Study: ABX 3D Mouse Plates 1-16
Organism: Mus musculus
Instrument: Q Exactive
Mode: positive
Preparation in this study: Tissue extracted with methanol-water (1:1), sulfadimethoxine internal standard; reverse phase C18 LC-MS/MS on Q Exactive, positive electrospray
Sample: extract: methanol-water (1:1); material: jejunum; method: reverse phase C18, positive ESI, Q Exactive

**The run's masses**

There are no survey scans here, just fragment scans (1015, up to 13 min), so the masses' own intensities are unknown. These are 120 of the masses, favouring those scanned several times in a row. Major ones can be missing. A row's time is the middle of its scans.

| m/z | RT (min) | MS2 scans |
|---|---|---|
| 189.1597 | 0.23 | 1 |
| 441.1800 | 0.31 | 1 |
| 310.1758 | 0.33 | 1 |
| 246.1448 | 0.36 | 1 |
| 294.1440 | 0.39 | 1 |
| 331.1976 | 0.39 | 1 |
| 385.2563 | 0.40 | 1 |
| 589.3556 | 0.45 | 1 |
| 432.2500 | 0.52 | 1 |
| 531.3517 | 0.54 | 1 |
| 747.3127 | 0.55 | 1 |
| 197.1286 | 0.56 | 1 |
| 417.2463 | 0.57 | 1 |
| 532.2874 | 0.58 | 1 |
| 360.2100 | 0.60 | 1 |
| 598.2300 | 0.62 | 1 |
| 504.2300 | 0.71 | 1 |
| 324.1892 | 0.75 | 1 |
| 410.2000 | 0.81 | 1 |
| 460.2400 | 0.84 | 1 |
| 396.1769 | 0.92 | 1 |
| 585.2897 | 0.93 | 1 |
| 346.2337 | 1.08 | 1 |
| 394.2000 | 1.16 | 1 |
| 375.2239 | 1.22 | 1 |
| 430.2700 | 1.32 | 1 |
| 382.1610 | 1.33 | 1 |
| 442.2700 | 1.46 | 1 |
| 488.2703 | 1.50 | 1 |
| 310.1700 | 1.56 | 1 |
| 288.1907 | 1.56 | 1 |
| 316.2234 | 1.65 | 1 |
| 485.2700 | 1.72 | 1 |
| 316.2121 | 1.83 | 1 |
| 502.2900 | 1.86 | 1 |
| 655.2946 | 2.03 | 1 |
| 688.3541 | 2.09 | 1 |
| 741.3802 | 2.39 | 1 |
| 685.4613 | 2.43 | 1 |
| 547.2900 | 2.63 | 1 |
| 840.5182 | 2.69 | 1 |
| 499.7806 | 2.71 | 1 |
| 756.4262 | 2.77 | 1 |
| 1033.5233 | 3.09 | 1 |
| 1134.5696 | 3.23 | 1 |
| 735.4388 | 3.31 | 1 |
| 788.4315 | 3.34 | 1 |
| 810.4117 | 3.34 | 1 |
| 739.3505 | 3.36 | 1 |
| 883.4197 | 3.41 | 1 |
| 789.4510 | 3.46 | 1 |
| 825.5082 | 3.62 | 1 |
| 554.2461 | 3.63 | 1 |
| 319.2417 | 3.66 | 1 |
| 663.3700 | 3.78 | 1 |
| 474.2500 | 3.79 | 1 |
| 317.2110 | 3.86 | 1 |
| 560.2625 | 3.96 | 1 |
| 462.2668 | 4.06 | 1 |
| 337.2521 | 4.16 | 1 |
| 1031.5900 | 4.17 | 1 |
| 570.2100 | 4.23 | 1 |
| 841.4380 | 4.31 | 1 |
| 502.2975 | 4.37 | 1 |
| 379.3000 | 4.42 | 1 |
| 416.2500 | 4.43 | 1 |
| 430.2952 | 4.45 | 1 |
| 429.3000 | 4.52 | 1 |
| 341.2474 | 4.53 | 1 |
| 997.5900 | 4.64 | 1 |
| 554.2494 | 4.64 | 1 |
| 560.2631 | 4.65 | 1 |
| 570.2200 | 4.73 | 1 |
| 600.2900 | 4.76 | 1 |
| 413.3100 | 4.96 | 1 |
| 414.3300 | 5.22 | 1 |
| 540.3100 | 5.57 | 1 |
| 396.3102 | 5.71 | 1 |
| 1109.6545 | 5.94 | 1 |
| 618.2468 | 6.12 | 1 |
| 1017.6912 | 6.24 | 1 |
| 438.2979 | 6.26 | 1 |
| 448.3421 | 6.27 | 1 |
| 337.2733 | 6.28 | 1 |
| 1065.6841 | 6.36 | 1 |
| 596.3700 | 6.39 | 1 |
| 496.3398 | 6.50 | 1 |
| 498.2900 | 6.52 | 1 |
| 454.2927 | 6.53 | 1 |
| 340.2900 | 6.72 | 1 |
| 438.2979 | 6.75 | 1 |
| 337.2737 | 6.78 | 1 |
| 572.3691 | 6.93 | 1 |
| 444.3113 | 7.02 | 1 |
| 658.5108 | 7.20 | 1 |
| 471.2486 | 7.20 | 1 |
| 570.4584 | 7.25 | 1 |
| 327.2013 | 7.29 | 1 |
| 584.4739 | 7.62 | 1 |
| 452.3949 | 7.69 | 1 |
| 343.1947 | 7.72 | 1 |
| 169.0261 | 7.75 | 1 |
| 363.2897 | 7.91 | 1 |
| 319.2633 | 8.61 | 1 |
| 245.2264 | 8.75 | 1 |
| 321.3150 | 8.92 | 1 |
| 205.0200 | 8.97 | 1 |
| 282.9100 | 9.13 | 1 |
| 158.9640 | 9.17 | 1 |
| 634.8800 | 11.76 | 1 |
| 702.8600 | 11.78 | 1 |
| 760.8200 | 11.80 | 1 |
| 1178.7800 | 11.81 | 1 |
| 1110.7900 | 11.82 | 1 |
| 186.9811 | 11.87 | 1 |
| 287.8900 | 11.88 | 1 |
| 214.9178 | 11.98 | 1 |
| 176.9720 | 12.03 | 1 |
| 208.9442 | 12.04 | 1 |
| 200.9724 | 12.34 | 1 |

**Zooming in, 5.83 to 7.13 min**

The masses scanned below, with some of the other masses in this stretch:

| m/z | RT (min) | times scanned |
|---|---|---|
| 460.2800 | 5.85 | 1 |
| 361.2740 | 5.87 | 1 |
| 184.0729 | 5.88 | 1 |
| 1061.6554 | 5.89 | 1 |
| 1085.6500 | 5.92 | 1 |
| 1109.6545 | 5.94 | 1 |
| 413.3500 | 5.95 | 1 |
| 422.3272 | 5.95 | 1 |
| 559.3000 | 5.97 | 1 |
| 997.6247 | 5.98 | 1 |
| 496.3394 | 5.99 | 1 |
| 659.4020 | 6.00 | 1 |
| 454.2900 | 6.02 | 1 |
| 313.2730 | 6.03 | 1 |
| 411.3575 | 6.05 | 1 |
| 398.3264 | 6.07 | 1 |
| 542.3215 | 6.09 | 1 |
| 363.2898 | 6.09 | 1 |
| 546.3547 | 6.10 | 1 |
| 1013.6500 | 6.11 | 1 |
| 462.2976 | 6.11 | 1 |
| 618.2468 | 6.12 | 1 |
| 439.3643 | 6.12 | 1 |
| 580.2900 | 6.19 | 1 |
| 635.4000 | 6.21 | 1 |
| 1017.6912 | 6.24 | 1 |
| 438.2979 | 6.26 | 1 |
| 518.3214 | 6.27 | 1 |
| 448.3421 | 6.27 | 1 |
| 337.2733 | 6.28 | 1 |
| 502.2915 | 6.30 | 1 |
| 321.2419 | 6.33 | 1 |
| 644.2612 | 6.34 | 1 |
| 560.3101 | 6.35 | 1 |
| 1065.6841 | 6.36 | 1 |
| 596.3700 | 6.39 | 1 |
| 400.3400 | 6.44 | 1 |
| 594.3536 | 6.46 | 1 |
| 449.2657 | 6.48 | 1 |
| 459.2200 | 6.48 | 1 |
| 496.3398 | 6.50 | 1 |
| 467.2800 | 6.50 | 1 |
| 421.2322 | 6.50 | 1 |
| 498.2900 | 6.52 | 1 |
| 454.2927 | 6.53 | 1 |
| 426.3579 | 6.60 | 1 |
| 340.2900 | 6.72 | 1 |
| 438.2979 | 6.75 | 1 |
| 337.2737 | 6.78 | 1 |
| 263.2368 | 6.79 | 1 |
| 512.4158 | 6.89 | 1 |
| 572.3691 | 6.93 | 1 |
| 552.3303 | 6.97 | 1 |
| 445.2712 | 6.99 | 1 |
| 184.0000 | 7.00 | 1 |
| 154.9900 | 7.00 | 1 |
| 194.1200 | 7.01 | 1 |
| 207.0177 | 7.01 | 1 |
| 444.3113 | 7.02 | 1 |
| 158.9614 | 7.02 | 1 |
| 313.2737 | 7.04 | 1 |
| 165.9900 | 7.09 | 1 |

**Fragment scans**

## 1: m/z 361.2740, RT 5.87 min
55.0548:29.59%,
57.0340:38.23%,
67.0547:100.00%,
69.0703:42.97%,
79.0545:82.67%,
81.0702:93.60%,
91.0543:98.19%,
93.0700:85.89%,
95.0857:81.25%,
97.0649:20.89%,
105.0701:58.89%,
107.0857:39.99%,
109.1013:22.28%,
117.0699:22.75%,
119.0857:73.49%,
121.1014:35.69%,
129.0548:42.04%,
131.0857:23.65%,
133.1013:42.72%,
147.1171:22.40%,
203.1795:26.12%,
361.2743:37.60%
Composition C23H37O3+; not identified further. Estimated probability 1.00.
Fragment ions:
m/z 55.0548 C4H7+
m/z 57.0340 C3H5O+
m/z 67.0547 C5H7+
m/z 69.0703 C5H9+
m/z 79.0545 C6H7+
m/z 81.0702 C6H9+
m/z 91.0543 C7H7+
m/z 93.0700 C7H9+
m/z 95.0857 C7H11+
m/z 97.0649 C6H9O+
m/z 105.0701 C8H9+
m/z 107.0857 C8H11+
m/z 109.1013 C8H13+
m/z 117.0699 C9H9+
m/z 119.0857 C9H11+
m/z 121.1014 C9H13+
m/z 129.0548 C6H9O3+
m/z 131.0857 C10H11+
m/z 133.1013 C10H13+
m/z 147.1171 C11H15+
m/z 203.1795 C15H23+
m/z 361.2743 C23H37O3+ (precursor)

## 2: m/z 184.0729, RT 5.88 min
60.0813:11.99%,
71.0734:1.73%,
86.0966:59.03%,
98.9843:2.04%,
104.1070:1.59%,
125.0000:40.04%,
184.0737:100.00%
Composition C5H15NO4P+; not identified further. Estimated probability 1.00.
Fragment ions:
m/z 60.0813 C3H10N+
m/z 86.0966 C5H12N+ (loss of H3PO4)
m/z 125.0000 C2H6O4P+ (loss of C3H9N)
m/z 184.0737 C5H15NO4P+ (precursor)

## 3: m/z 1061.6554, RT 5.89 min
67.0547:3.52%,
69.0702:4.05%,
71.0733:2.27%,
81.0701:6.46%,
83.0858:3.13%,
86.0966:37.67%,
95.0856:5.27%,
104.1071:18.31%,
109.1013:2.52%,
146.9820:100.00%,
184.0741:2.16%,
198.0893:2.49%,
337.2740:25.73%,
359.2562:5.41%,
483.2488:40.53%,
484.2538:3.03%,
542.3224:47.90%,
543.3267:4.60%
Composition C52H100N2NaO14P2+; not identified further. Estimated probability 0.90. Likely class: Glycerophospholipids.
Fragment ions:
m/z 69.0702 C5H9+
m/z 81.0701 C6H9+
m/z 86.0966 C5H12N+
m/z 95.0856 C7H11+
m/z 104.1071 C5H14NO+
m/z 146.9820 C2H5NaO4P+
m/z 359.2562 C21H36NaO3+

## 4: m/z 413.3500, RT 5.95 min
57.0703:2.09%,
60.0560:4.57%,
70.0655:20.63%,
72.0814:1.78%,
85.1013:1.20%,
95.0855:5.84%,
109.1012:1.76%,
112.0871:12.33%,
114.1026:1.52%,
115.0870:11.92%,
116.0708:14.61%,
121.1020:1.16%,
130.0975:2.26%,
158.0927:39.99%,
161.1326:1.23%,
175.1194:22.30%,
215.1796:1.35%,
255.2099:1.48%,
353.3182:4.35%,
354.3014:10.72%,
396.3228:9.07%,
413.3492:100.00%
Neutral formula C22H44N4O3 ([M+H]+); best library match C16:0 N-Acyl Arginine, SMILES CCCCCCCCCCCCCCCC(=O)NC(CCCNC(=N)N)C(=O)O. Branching and double-bond position are not determined by this spectrum.
Fragment ions:
m/z 57.0703 C4H9+
m/z 70.0655 C4H8N+
m/z 72.0814 C4H10N+
m/z 85.1013 C6H13+
m/z 95.0855 C7H11+
m/z 109.1012 C8H13+
m/z 112.0871 C5H10N3+
m/z 114.1026 C5H12N3+
m/z 115.0870 C5H11N2O+
m/z 116.0708 C5H10NO2+
m/z 130.0975 C5H12N3O+
m/z 158.0927 C6H12N3O2+
m/z 175.1194 C6H15N4O2+
m/z 354.3014 C21H40NO3+ (loss of CH5N3)
m/z 396.3228 C22H42N3O3+ (loss of NH3)
m/z 413.3492 C22H45N4O3+ (precursor)

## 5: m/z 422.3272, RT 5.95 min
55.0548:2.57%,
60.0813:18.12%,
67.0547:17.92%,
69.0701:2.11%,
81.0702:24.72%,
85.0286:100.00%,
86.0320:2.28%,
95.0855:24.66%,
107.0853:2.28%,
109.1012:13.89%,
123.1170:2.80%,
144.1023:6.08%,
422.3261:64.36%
Composition C25H44NO4+; not identified further. Estimated probability 1.00. Likely class: Fatty Acyls.
Fragment ions:
m/z 60.0813 C3H10N+
m/z 67.0547 C5H7+
m/z 81.0702 C6H9+
m/z 85.0286 C4H5O2+
m/z 95.0855 C7H11+
m/z 109.1012 C8H13+
m/z 144.1023 C7H14NO2+
m/z 422.3261 C25H44NO4+ (precursor)

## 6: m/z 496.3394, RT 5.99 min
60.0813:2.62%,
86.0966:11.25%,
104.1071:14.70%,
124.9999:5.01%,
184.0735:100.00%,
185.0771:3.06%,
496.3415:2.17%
Fragments are those of a lysophosphatidylcholine. Mass fits LPC 16:0, C24H50NO7P, as [M+H]+. The spectrum gives chain length, not branching or attachment site.
Fragment ions:
m/z 86.0966 C5H12N+
m/z 104.1071 C5H14NO+
m/z 124.9999 C2H6O4P+
m/z 184.0735 C5H15NO4P+
m/z 496.3415 C24H51NO7P+ (precursor)

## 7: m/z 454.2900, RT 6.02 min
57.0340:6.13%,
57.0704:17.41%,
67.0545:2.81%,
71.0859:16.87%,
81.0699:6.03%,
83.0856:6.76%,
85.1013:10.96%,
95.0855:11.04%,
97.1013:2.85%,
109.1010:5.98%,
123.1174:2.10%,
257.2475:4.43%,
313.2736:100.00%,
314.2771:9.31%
Composition C21H45NO7P+; not identified further. Estimated probability 1.00. Likely class: Glycerophospholipids.
Fragment ions:
m/z 57.0340 C3H5O+
m/z 57.0704 C4H9+
m/z 71.0859 C5H11+
m/z 81.0699 C6H9+
m/z 83.0856 C6H11+
m/z 85.1013 C6H13+
m/z 95.0855 C7H11+
m/z 109.1010 C8H13+
m/z 257.2475 C16H33O2+
m/z 313.2736 C19H37O3+

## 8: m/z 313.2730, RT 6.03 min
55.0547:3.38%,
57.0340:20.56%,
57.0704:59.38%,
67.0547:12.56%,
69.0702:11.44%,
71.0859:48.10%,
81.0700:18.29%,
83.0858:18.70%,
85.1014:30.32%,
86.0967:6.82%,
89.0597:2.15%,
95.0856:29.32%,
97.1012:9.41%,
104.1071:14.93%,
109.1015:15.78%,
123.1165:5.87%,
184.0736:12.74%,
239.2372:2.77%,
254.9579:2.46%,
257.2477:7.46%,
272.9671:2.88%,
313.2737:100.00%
Precursor ion composition C19H37O3+; no structure assigned.
Fragment ions:
m/z 55.0547 C4H7+
m/z 57.0340 C3H5O+
m/z 57.0704 C4H9+
m/z 67.0547 C5H7+
m/z 69.0702 C5H9+
m/z 71.0859 C5H11+
m/z 81.0700 C6H9+
m/z 83.0858 C6H11+
m/z 85.1014 C6H13+
m/z 95.0856 C7H11+
m/z 97.1012 C7H13+
m/z 109.1015 C8H13+
m/z 123.1165 C9H15+
m/z 239.2372 C16H31O+ (loss of C3H6O2)
m/z 257.2477 C16H33O2+ (loss of C3H4O)
m/z 313.2737 C19H37O3+ (precursor)

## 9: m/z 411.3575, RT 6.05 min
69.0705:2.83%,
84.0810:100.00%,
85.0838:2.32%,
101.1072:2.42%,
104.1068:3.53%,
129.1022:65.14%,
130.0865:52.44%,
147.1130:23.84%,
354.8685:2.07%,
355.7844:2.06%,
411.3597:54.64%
Likely formula C24H46N2O3 ([M+H]+, ion C24H47N2O3+). Estimated probability 1.00. Likely class: Carboxylic acids and derivatives.
Fragment ions:
m/z 84.0810 C5H10N+
m/z 130.0865 C6H12NO2+
m/z 147.1130 C6H15N2O2+
m/z 411.3597 C24H47N2O3+ (precursor)

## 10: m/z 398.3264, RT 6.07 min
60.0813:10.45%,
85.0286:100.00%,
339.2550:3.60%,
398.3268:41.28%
Fragments are those of a acylcarnitine. Mass fits CAR 16:1, C23H43NO4, as [M+H]+.
Fragment ions:
m/z 60.0813 C3H10N+
m/z 85.0286 C4H5O2+
m/z 398.3268 C23H44NO4+ (precursor)

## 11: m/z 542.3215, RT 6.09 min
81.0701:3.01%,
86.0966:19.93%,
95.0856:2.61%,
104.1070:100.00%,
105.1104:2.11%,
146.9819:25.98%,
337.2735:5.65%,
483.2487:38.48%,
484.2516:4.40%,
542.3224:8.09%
Composition C26H50NNaO7P+; not identified further. Estimated probability 0.97. Likely class: Glycerophospholipids.
Fragment ions:
m/z 86.0966 C5H12N+
m/z 104.1070 C5H14NO+
m/z 146.9819 C2H5NaO4P+
m/z 337.2735 C21H37O3+
m/z 483.2487 C23H41NaO7P+ (loss of C3H9N)
m/z 542.3224 C26H50NNaO7P+ (precursor)

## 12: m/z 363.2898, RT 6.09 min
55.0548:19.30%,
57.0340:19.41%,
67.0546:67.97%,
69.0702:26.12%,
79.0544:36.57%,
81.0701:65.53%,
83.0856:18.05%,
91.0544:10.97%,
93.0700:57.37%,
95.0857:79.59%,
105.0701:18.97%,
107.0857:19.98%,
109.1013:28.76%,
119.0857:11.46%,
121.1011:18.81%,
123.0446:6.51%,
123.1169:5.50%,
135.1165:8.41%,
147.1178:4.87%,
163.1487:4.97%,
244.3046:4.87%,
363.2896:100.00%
Composition C23H39O3+; not identified further. Estimated probability 1.00.
Fragment ions:
m/z 55.0548 C4H7+
m/z 57.0340 C3H5O+
m/z 67.0546 C5H7+
m/z 69.0702 C5H9+
m/z 79.0544 C6H7+
m/z 81.0701 C6H9+
m/z 83.0856 C6H11+
m/z 91.0544 C7H7+
m/z 93.0700 C7H9+
m/z 95.0857 C7H11+
m/z 105.0701 C8H9+
m/z 107.0857 C8H11+
m/z 109.1013 C8H13+
m/z 119.0857 C9H11+
m/z 121.1011 C9H13+
m/z 123.0446 C7H7O2+
m/z 123.1169 C9H15+
m/z 135.1165 C10H15+
m/z 147.1178 C11H15+
m/z 163.1487 C12H19+
m/z 363.2896 C23H39O3+ (precursor)

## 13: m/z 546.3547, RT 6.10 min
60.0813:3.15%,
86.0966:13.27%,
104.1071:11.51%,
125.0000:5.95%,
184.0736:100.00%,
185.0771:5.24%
[M+H]+ of LPC 20:3, C28H52NO7P (rule-based lipid annotation).
Fragment ions:
m/z 86.0966 C5H12N+
m/z 104.1071 C5H14NO+
m/z 125.0000 C2H6O4P+
m/z 184.0736 C5H15NO4P+

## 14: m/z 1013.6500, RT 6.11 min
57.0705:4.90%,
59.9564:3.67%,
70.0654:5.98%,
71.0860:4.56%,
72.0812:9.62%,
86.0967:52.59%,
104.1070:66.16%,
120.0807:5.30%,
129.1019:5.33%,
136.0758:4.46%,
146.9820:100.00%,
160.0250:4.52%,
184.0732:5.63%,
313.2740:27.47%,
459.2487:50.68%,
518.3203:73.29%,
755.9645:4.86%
Composition C48H100N2NaO14P2+; not identified further. Estimated probability 0.99. Likely class: Glycerophospholipids.
Fragment ions:
m/z 57.0705 C4H9+
m/z 70.0654 C4H8N+
m/z 71.0860 C5H11+
m/z 72.0812 C4H10N+
m/z 86.0967 C5H12N+
m/z 104.1070 C5H14NO+
m/z 120.0807 C8H10N+
m/z 136.0758 C8H10NO+
m/z 146.9820 C2H5NaO4P+
m/z 160.0250 C5H6NO5+

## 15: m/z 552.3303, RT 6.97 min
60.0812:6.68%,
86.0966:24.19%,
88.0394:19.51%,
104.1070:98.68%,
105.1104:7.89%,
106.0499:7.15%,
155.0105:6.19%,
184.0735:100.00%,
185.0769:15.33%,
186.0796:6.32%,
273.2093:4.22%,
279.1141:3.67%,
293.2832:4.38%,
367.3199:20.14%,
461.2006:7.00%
Tentatively the lipid LPC 18:2;O2 (C26H50NO9P, [M+H]+). Estimated probability 0.87.
Fragment ions:
m/z 60.0812 C3H10N+
m/z 86.0966 C5H12N+
m/z 88.0394 C3H6NO2+
m/z 104.1070 C5H14NO+
m/z 106.0499 C3H8NO3+
m/z 155.0105 C3H8O5P+
m/z 184.0735 C5H15NO4P+
m/z 293.2832 C20H37O+
m/z 367.3199 C23H43O3+

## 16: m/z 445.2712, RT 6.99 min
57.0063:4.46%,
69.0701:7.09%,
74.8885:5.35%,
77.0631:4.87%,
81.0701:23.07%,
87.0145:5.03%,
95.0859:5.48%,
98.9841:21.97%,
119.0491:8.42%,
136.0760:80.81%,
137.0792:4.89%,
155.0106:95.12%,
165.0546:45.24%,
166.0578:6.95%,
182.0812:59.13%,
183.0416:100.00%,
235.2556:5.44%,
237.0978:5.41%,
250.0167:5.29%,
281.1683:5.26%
Tentative composition C25H42KO4+. Another ion of the same compound would help confirm this. Estimated probability 0.61.
Fragment ions:
m/z 69.0701 C5H9+
m/z 81.0701 C6H9+
m/z 95.0859 C7H11+
m/z 98.9841 C2H4KO2+
m/z 119.0491 C8H7O+
m/z 155.0106 C5H8KO3+
m/z 165.0546 C9H9O3+
m/z 183.0416 C7H12KO3+

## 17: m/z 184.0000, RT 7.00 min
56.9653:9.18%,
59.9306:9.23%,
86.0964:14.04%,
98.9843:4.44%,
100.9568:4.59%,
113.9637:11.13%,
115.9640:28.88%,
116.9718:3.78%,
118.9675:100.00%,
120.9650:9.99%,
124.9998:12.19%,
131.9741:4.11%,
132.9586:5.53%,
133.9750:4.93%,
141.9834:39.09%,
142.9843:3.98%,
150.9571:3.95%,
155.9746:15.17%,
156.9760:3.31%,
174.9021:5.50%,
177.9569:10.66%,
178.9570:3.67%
Reads as inorganic or metal-containing ion. Estimated probability 0.80.

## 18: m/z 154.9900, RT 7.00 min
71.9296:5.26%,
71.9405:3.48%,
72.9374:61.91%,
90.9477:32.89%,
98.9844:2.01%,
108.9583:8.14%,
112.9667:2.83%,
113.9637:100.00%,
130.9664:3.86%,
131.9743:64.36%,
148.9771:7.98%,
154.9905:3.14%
Reads as inorganic or metal-containing ion. Estimated probability 0.80.

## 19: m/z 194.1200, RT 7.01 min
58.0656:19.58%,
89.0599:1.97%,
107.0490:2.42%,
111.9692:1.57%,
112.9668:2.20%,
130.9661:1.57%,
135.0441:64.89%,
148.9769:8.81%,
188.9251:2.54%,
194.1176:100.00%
Likely formula C11H15NO2 ([M+H]+, ion C11H16NO2+). Estimated probability 0.87.
Ranked candidates for C11H15NO2 [M+H]+:
36% Butyl 4-aminobenzoate, CCCCOC(=O)c1ccc(N)cc1
4% pentyl pyridine-4-carboxylate, CCCCCOC(=O)c1ccncc1
60% something else
Fragment ions:
m/z 58.0656 C3H8N+
m/z 135.0441 C8H7O2+ (loss of C3H9N)
m/z 194.1176 C11H16NO2+ (precursor)

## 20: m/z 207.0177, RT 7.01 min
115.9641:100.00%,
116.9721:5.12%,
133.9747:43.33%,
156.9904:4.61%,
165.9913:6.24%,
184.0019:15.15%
Reads as inorganic or metal-containing ion. A better scan would help confirm this. Estimated probability 0.78.

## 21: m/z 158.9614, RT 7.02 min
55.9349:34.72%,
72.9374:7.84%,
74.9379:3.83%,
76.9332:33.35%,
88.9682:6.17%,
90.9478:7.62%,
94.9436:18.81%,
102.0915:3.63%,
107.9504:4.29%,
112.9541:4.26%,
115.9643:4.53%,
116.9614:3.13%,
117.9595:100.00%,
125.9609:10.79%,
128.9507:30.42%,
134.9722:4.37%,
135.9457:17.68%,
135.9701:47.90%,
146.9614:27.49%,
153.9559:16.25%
Reads as salt cluster ion. Estimated probability 0.80.

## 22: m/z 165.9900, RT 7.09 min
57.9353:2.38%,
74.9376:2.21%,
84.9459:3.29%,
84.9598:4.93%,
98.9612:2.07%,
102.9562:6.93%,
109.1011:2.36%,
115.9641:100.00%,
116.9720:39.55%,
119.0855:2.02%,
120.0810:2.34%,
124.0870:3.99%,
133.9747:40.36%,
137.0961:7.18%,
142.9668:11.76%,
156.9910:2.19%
Reads as inorganic or metal-containing ion. Estimated probability 0.80.

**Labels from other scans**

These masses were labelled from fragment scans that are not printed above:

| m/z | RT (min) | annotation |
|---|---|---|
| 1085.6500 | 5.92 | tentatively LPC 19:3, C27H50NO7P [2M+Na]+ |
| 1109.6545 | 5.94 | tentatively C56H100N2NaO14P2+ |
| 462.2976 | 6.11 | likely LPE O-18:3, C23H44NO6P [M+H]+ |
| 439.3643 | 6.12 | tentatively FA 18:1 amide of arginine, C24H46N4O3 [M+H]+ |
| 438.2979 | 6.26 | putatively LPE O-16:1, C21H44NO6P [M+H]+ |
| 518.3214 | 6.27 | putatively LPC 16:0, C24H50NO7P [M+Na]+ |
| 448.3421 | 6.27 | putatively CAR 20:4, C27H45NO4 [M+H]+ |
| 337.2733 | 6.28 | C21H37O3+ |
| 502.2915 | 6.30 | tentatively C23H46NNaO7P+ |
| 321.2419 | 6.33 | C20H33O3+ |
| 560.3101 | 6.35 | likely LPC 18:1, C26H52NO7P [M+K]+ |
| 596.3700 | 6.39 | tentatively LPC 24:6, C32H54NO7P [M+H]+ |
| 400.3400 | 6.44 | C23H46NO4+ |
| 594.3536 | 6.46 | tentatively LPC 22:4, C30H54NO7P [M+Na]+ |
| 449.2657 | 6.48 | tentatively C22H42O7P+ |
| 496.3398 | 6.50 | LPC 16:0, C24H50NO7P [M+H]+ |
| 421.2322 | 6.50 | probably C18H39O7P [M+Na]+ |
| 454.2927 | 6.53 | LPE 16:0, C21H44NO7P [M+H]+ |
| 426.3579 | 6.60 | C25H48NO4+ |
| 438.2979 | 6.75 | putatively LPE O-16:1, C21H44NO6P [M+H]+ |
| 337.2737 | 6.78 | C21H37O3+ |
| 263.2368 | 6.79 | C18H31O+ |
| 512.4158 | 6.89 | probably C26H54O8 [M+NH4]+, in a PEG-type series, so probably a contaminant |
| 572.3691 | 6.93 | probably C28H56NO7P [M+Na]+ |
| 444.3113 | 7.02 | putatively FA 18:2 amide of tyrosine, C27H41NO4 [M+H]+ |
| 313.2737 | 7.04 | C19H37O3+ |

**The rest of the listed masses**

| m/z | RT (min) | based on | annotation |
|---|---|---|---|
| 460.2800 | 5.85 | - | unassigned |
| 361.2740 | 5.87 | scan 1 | C23H37O3+ |
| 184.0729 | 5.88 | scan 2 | C5H15NO4P+ |
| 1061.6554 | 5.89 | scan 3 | C52H100N2NaO14P2+ |
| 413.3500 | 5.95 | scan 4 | putatively C16:0 N-Acyl Arginine or an isomer, C22H44N4O3 [M+H]+ |
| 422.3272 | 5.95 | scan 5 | C25H44NO4+ |
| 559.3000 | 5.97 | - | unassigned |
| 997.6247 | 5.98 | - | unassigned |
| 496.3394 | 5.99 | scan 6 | LPC 16:0, C24H50NO7P [M+H]+ |
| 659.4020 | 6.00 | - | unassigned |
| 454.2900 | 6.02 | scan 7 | C21H45NO7P+ |
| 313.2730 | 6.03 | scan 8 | C19H37O3+ |
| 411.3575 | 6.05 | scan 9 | probably C24H46N2O3 [M+H]+ |
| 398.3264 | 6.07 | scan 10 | CAR 16:1, C23H43NO4 [M+H]+ |
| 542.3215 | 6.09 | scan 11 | C26H50NNaO7P+ |
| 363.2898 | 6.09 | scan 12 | C23H39O3+ |
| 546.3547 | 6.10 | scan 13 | LPC 20:3, C28H52NO7P [M+H]+ |
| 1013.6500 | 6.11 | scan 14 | C48H100N2NaO14P2+ |
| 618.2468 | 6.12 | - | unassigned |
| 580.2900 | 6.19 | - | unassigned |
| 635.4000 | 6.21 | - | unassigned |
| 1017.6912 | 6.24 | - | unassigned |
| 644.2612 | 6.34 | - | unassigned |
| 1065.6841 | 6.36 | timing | probably [2M+Na]+ of the molecule that gives 560.3101 (likely LPC 18:1) |
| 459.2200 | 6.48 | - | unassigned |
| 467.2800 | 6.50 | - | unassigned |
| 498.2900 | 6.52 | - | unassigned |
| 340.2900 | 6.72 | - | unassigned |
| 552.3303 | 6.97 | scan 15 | tentatively LPC 18:2;O2, C26H50NO9P [M+H]+ |
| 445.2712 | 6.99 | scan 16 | tentatively C25H42KO4+ |
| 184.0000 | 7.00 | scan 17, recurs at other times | probably an inorganic or metal-containing ion (perhaps background, or a peak's tail) |
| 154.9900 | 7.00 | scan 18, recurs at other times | probably an inorganic or metal-containing ion (perhaps background, or a peak's tail) |
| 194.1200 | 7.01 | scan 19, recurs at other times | probably C11H15NO2 [M+H]+ (perhaps background, or a peak's tail) |
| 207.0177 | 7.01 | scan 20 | probably an inorganic or metal-containing ion |
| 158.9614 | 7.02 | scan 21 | probably a salt cluster ion |
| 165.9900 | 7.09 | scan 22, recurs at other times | probably an inorganic or metal-containing ion (perhaps background, or a peak's tail) |

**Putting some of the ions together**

- At 6.35 min, 2 masses probably come from one molecule, likely LPC 18:1 (C26H52NO7P): 560.3101 [M+K]+ and 1065.6841 [2M+Na]+.